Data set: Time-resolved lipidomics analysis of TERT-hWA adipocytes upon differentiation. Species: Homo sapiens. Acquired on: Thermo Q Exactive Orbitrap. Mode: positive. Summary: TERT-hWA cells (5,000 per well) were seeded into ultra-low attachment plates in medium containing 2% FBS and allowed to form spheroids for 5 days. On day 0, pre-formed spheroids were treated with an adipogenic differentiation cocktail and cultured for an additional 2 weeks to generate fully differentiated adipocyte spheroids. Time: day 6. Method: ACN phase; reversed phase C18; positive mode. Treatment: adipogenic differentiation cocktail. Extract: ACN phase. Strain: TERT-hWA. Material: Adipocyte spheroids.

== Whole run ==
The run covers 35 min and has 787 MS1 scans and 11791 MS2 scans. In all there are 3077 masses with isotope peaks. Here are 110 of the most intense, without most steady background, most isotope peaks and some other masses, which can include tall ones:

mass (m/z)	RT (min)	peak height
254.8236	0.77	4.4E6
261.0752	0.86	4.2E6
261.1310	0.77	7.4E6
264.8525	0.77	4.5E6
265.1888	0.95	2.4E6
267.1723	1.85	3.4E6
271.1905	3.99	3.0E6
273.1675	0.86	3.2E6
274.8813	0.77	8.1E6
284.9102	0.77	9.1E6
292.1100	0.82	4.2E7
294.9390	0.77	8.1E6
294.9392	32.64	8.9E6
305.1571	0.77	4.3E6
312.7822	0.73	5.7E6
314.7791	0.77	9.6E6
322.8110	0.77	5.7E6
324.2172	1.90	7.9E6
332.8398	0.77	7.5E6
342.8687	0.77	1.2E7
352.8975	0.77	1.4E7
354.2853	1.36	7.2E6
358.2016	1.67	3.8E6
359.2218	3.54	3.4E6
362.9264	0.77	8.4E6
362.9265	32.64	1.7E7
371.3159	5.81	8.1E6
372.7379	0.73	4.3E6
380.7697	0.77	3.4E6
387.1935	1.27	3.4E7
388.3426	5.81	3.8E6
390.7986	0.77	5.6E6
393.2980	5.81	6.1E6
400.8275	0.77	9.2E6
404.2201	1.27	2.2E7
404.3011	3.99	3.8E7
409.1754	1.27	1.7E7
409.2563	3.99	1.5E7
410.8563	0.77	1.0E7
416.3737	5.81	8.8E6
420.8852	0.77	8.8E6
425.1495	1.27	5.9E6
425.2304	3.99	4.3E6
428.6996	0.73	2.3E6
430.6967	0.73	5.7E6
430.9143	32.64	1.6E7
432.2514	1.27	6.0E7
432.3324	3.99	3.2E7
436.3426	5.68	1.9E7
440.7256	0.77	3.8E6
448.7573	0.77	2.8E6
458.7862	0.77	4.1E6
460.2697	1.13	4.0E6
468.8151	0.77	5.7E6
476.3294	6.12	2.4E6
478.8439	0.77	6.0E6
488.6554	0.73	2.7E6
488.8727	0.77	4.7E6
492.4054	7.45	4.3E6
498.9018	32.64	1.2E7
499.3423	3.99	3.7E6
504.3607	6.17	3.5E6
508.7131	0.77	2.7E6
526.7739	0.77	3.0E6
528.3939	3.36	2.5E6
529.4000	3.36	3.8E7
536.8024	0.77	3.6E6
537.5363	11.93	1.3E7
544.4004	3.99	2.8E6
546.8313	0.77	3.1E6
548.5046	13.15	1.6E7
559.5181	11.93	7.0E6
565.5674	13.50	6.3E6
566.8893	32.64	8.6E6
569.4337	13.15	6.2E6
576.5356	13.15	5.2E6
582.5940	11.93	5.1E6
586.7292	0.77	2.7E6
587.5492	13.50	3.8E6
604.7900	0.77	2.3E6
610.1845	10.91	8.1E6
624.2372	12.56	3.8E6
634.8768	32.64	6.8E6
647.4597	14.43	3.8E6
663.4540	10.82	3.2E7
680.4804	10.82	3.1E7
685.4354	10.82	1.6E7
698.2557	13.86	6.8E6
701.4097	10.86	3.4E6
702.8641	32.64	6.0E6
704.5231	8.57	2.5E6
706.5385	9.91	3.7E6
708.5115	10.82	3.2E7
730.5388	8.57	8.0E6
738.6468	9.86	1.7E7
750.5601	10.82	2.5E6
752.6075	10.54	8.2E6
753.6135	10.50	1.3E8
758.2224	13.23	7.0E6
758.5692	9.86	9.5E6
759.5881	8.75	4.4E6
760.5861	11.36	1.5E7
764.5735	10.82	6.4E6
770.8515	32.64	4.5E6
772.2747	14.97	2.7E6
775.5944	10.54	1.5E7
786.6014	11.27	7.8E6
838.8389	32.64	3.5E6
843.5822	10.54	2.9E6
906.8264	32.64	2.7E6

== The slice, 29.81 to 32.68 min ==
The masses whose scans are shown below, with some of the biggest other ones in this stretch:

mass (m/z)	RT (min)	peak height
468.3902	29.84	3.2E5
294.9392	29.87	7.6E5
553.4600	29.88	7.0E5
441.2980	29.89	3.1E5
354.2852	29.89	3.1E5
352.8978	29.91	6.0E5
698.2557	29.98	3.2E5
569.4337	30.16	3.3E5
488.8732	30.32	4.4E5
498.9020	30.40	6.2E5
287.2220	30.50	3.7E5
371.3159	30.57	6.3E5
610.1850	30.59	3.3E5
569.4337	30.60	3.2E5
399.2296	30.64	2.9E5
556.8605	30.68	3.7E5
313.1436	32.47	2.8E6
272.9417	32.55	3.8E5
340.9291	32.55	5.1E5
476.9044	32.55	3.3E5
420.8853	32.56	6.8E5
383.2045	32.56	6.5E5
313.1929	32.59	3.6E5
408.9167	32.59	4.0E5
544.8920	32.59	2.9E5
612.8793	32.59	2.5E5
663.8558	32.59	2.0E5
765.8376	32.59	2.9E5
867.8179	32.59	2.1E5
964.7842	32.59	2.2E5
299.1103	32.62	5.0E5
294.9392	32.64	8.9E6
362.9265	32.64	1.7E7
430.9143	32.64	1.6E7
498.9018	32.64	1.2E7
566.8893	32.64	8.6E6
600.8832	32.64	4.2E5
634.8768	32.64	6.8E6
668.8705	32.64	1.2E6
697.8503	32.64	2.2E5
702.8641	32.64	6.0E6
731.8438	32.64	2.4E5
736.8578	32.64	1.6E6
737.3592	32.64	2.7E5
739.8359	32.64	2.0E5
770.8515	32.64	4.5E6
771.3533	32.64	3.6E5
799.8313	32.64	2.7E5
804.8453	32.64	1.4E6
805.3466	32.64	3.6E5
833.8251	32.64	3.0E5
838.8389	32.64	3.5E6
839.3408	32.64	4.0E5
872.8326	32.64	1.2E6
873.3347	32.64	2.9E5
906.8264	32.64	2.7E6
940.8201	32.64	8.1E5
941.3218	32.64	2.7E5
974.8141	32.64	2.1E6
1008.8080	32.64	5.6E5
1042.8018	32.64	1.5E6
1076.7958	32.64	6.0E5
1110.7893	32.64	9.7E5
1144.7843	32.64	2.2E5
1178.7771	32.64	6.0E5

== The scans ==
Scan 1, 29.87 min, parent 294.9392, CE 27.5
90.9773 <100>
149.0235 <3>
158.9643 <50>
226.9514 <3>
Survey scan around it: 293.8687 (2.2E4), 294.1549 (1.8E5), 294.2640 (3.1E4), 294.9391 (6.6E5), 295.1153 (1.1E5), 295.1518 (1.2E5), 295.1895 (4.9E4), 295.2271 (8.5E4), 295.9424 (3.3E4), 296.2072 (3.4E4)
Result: Likely salt cluster ion. Estimated probability 0.80.

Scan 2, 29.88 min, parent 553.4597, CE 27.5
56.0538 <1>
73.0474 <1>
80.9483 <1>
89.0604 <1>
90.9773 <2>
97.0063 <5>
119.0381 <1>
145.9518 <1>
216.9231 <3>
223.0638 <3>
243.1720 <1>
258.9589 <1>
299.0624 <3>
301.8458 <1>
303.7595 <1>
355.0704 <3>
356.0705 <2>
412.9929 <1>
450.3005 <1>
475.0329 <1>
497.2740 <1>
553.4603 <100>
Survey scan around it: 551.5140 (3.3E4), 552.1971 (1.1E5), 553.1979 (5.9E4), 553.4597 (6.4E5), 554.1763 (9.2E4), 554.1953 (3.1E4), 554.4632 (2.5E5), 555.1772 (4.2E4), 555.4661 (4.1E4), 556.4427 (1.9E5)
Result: The ion is C35H62NaO3+. This ion alone may not settle the call.

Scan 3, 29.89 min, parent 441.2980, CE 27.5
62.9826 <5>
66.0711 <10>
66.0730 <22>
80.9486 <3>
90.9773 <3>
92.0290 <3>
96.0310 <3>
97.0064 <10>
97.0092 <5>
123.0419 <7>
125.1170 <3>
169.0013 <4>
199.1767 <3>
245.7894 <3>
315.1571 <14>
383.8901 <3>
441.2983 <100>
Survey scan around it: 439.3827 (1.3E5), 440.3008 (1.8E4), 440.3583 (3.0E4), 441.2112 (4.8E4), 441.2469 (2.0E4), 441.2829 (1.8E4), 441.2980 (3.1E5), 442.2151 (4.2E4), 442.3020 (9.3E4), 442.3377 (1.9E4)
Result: The ion is C26H42NaO4+. This ion alone may not settle the call.

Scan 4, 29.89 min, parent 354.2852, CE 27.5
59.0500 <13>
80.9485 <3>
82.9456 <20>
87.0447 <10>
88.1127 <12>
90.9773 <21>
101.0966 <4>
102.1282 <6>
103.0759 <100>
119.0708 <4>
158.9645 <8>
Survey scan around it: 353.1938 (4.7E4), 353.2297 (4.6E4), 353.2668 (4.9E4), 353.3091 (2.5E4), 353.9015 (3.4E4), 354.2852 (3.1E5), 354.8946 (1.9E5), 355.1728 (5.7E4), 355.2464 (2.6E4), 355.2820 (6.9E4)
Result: Tentatively CCCCOCCOCCOCOCCOCCOCCCC (C17H36O6, [M+NH4]+). Estimated probability 0.61.
Possible structures for C17H36O6 [M+NH4]+ (probability): CCCCOCCOCCOCOCCOCCOCCCC (61%) | not listed (39%)
Peak assignments: 59.0500 C3H7O+ | 87.0447 C4H7O2+ | 103.0759 C5H11O2+

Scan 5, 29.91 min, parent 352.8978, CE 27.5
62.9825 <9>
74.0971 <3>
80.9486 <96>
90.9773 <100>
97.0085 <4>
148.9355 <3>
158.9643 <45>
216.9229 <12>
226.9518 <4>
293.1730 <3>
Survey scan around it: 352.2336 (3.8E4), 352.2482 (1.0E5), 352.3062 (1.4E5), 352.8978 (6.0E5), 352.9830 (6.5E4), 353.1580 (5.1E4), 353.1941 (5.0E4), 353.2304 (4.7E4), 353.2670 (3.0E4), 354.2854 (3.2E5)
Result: Likely inorganic or metal-containing ion. Estimated probability 0.80.

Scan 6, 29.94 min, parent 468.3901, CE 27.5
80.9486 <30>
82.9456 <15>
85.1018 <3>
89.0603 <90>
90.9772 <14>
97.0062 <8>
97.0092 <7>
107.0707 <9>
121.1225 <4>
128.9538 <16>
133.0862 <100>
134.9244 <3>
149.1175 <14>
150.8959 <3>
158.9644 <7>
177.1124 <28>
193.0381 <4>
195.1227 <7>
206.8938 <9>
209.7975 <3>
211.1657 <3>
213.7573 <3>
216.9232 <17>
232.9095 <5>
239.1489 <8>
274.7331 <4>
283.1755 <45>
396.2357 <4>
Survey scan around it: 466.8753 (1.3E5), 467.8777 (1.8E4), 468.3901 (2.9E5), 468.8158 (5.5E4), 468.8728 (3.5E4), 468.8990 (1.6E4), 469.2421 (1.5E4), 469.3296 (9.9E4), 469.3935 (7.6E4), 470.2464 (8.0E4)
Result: Ion C24H54NO7+, likely [M+NH4]+ of C24H50O7; structure open. Estimated probability 0.80. Class: Organooxygen compounds.
Possible structures for C24H50O7 [M+NH4]+ (probability): Hexaethylene glycol monododecyl ether, CCCCCCCCCCCCOCCOCCOCCOCCOCCOCCO (29%) | not listed (71%)
Peak assignments: 107.0707 C4H11O3+ | 149.1175 C7H17O3+ | 195.1227 C8H19O5+ | 239.1489 C10H23O6+ | 283.1755 C12H27O7+ (C12H27N lost)

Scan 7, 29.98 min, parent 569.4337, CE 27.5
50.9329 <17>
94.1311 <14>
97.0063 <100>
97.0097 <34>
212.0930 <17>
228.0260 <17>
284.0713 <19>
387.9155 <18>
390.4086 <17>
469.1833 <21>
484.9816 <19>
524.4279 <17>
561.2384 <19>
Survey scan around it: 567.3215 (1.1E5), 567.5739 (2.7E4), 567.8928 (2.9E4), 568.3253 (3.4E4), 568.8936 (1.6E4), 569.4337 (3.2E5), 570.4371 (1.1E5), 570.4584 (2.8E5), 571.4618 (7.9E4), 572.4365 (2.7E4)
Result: The ion is C35H62KO3+. This ion alone may not settle the call.

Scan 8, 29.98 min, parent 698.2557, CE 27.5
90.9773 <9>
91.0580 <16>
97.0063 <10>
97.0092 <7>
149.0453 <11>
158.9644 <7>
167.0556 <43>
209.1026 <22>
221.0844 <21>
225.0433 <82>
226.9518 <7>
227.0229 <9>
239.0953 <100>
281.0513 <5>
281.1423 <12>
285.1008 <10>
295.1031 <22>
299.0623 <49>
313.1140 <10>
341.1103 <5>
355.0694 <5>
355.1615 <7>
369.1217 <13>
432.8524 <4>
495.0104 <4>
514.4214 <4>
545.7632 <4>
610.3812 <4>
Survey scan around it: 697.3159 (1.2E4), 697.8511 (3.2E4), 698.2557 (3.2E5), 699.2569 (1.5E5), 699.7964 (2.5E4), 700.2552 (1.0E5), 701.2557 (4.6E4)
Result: Likely siloxane background ion. Estimated probability 0.95.

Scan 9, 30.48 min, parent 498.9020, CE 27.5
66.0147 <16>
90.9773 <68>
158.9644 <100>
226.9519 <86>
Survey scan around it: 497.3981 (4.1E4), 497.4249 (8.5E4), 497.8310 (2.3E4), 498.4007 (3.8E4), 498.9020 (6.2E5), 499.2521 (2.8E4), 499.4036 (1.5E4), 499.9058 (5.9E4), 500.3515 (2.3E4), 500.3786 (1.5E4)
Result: Likely salt cluster ion. Estimated probability 0.96.

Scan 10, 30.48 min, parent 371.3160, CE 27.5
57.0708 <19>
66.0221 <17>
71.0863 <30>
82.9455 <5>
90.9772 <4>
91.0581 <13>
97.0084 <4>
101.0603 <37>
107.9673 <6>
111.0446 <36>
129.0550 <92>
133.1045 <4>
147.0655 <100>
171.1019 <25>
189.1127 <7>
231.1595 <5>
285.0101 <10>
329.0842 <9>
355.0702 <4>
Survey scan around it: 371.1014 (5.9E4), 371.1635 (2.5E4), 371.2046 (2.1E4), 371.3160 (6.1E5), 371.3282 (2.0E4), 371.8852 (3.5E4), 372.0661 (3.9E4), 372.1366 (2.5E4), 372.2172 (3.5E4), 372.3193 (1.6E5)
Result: [M+H]+ of C22H42O4, probably Di(2-ethylhexyl) adipate, CCCCC(CC)COC(=O)CCCCC(=O)OCC(CC)CCCC. Estimated probability 0.85.
Possible structures for C22H42O4 [M+H]+ (probability): Di(2-ethylhexyl) adipate, CCCCC(CC)COC(=O)CCCCC(=O)OCC(CC)CCCC (85%) | not listed (15%)
Peak assignments: 57.0708 C4H9+ (*CCCC) | 71.0863 C5H11+ | 101.0603 C5H9O2+ | 111.0446 C6H7O2+ | 129.0550 C6H9O3+ | 147.0655 C6H11O4+ | 171.1019 C9H15O3+ | 189.1127 C9H17O4+ (C13H26 lost) | 231.1595 C12H23O4+ (C10H20 lost)

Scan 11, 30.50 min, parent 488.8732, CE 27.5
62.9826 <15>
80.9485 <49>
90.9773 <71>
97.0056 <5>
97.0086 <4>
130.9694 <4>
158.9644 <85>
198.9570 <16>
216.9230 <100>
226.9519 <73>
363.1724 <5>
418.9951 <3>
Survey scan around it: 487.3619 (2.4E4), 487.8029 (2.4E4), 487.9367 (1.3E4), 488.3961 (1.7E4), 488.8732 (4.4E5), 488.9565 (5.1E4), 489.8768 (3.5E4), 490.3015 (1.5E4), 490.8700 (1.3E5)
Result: Likely inorganic or metal-containing ion. Estimated probability 0.80.

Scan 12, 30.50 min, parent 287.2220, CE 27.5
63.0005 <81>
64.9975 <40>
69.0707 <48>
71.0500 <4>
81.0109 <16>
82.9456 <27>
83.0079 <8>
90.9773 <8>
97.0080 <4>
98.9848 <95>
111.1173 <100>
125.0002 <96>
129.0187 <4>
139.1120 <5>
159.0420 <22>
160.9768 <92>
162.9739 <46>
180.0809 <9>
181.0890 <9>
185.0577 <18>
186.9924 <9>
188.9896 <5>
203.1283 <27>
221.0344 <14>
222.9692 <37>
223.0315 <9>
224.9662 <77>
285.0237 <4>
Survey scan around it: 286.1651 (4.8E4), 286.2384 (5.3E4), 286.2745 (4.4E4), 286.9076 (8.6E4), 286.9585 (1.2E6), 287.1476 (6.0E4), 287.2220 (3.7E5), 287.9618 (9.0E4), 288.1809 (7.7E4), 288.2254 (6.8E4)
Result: Ion C16H31O4+, likely [M+H]+ of C16H30O4; structure open. Much of the strong signal is not assigned to this ion. The spectrum may be mixed.

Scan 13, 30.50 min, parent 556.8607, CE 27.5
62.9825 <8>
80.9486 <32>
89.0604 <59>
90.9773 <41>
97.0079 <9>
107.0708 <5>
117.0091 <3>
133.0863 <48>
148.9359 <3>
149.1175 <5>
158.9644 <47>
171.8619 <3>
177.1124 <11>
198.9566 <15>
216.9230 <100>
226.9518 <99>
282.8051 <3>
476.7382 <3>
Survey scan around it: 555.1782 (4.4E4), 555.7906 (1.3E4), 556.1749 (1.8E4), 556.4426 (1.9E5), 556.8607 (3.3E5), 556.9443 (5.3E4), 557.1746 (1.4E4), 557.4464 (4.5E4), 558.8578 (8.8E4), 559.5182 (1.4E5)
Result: Likely inorganic or metal-containing ion. Estimated probability 0.80.

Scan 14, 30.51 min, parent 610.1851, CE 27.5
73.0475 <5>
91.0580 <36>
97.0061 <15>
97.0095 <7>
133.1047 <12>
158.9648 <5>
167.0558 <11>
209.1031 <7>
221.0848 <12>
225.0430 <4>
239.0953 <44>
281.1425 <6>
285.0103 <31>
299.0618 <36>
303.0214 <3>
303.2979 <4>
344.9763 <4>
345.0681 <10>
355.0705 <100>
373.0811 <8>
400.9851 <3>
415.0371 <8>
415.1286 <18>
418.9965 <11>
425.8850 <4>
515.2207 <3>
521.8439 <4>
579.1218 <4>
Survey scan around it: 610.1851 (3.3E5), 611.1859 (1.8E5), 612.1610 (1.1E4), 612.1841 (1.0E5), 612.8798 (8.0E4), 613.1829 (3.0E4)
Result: Likely siloxane background ion. Estimated probability 0.95.

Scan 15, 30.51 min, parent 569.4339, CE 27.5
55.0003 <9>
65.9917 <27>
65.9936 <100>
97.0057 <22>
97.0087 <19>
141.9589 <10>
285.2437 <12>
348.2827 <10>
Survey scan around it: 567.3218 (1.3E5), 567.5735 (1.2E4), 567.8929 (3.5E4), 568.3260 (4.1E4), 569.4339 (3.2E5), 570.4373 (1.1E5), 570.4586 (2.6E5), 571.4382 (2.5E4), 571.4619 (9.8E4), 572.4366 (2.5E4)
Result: The ion is C35H62KO3+. This ion alone may not settle the call. Much of the strong signal is not assigned to this ion.

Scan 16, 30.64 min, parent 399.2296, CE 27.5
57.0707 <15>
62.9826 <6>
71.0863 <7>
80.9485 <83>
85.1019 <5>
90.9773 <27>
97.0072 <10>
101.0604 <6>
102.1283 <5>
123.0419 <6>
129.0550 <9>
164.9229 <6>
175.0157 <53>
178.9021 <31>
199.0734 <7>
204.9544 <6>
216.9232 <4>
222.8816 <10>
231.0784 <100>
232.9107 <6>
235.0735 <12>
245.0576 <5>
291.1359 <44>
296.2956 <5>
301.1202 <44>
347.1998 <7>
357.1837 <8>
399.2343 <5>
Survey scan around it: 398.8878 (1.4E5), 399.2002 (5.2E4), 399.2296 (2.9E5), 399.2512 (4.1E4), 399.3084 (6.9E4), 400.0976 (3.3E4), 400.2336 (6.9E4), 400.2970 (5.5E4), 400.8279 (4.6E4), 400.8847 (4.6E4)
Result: Low-mass fragments fit 129.0550 C6H9O3+, 102.1283 C6H16N+, 101.0604 C5H9O2+. The spectrum may be mixed.

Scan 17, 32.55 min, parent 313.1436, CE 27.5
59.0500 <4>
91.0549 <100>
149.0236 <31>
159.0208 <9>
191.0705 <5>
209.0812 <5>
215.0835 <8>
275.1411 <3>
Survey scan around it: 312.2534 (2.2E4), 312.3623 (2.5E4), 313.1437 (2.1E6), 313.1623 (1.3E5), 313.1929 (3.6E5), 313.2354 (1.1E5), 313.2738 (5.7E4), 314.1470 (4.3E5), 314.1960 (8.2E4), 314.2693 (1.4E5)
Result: Likely Benzyl butyl phthalate, CCCCOC(=O)c1ccccc1C(=O)OCc1ccccc1 or a close isomer (C19H20O4, [M+H]+). Estimated probability 0.83. Class: Benzene and substituted derivatives.
Peak assignments: 91.0549 C7H7+ | 149.0236 C8H5O3+ (C11H16O lost) | 191.0705 C11H11O3+ (C8H10O lost) | 209.0812 C11H13O4+ (C8H8 lost)

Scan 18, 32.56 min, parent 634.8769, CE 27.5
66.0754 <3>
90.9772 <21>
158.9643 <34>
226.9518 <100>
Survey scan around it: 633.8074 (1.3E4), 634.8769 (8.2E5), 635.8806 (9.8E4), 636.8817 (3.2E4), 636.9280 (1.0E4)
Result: Likely salt cluster ion. Estimated probability 0.80.

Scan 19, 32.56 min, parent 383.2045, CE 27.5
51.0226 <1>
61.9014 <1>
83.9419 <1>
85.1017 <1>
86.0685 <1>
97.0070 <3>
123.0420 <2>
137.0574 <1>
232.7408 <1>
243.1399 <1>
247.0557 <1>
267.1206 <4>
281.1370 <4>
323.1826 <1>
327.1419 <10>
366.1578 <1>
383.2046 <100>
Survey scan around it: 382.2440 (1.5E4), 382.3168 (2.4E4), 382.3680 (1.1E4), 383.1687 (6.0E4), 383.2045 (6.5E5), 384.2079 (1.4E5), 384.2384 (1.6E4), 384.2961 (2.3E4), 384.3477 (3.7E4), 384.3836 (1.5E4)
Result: [M+Na]+ of C18H32O7, probably Tributyl citrate, CCCCOC(=O)CC(O)(CC(=O)OCCCC)C(=O)OCCCC. Estimated probability 0.83.
Possible structures for C18H32O7 [M+Na]+ (probability): Tributyl citrate, CCCCOC(=O)CC(O)(CC(=O)OCCCC)C(=O)OCCCC (83%) | tris(2-methylpropyl) 2-hydroxypropane-1,2,3-tricarboxylate, CC(C)COC(=O)CC(O)(CC(=O)OCC(C)C)C(=O)OCC(C)C (5%) | not listed (12%)
Peak assignments: 51.0226 C4H3+ | 85.1017 C6H13+ | 123.0420 C5H8NaO2+ | 137.0574 C6H10NaO2+ | 267.1206 C12H20NaO5+ (C6H12O2 lost) | 281.1370 C13H22NaO5+ (C5H10O2 lost) | 327.1419 C14H24NaO7+ (C4H8 lost) | 383.2046 C18H32NaO7+ precursor

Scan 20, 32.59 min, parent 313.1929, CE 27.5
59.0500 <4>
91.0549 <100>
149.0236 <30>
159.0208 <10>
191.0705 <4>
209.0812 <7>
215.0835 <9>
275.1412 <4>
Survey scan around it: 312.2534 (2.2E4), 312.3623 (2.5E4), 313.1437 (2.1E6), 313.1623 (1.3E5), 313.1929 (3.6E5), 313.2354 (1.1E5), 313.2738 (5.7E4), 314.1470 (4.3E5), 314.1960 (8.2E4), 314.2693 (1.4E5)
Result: Low-mass fragments fit 91.0549 C7H7+. Possible markers: 91.0549 (benzyl or tropylium). Formula candidates: C17H30O3P+ 0.31. The spectrum may be mixed.

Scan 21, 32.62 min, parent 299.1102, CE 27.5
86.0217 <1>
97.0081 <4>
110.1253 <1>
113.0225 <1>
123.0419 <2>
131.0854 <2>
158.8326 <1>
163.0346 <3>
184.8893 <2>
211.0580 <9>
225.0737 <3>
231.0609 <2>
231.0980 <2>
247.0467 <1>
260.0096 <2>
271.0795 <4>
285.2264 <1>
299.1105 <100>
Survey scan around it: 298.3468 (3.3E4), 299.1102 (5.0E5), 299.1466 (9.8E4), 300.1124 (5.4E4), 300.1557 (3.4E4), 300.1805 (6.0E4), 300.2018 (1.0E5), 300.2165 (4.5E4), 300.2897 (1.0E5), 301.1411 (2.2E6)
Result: [M+Na]+ of C12H20O7; a weak lead is Triethyl citrate, CCOC(=O)CC(O)(CC(=O)OCC)C(=O)OCC or something close to it.

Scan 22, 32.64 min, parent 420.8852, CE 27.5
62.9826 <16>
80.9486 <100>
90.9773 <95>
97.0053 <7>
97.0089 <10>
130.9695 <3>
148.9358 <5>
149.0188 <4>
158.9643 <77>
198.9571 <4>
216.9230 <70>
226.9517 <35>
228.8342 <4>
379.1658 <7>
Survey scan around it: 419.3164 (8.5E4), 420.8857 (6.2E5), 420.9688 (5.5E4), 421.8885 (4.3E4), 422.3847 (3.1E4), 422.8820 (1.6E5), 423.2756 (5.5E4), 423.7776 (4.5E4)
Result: Likely inorganic or metal-containing ion. Estimated probability 0.80.

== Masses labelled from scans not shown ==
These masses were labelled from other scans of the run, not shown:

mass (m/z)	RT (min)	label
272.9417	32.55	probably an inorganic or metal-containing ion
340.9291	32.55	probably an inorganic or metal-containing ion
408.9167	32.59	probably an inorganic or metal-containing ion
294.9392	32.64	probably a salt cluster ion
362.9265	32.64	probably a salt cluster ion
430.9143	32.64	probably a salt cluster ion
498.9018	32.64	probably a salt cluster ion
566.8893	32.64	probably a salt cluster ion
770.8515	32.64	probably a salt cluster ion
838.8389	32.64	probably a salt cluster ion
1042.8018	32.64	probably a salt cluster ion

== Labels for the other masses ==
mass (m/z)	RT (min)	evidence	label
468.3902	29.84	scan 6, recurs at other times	probably C24H50O7 [M+NH4]+ (perhaps background, or a peak's tail)
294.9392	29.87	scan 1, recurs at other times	probably a salt cluster ion (perhaps background, or a peak's tail)
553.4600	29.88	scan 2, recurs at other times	probably C35H62NaO3+ (perhaps background, or a peak's tail)
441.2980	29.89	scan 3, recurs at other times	probably C26H42NaO4+ (perhaps background, or a peak's tail)
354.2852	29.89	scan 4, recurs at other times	tentatively CCCCOCCOCCOCOCCOCCOCCCC, C17H36O6 [M+NH4]+, usually a lab contaminant (perhaps background, or a peak's tail)
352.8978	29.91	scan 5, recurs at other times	probably an inorganic or metal-containing ion (perhaps background, or a peak's tail)
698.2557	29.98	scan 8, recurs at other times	probably a siloxane background ion (perhaps background, or a peak's tail)
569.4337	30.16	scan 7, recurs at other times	probably C35H62KO3+ (perhaps background, or a peak's tail)
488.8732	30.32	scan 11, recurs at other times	probably an inorganic or metal-containing ion (perhaps background, or a peak's tail)
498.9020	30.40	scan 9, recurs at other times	probably a salt cluster ion (perhaps background, or a peak's tail)
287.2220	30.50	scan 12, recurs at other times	probably C16H30O4 [M+H]+ (the spectrum may be mixed) (perhaps background, or a peak's tail)
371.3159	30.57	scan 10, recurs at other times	likely Di(2-ethylhexyl) adipate, C22H42O4 [M+H]+, usually a lab contaminant (perhaps background, or a peak's tail)
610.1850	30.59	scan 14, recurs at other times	probably a siloxane background ion (perhaps background, or a peak's tail)
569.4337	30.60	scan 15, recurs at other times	probably C35H62KO3+ (the spectrum may be mixed) (perhaps background, or a peak's tail)
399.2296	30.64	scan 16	unknown
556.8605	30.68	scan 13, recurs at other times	probably an inorganic or metal-containing ion (perhaps background, or a peak's tail)
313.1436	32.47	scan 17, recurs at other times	likely Benzyl butyl phthalate or an isomer, C19H20O4 [M+H]+, usually a lab contaminant (perhaps background, or a peak's tail)
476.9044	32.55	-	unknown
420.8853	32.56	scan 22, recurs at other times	probably an inorganic or metal-containing ion (perhaps background, or a peak's tail)
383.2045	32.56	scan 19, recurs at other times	likely Tributyl citrate, C18H32O7 [M+Na]+, usually a lab contaminant (perhaps background, or a peak's tail)
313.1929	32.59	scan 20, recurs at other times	unknown (perhaps background, or a peak's tail)
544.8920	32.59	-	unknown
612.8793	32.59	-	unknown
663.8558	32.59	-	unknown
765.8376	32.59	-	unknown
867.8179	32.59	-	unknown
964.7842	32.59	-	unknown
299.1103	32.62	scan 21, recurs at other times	tentatively Triethyl citrate or an isomer, C12H20O7 [M+Na]+, usually a lab contaminant (perhaps background, or a peak's tail)
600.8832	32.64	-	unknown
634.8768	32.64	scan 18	probably a salt cluster ion
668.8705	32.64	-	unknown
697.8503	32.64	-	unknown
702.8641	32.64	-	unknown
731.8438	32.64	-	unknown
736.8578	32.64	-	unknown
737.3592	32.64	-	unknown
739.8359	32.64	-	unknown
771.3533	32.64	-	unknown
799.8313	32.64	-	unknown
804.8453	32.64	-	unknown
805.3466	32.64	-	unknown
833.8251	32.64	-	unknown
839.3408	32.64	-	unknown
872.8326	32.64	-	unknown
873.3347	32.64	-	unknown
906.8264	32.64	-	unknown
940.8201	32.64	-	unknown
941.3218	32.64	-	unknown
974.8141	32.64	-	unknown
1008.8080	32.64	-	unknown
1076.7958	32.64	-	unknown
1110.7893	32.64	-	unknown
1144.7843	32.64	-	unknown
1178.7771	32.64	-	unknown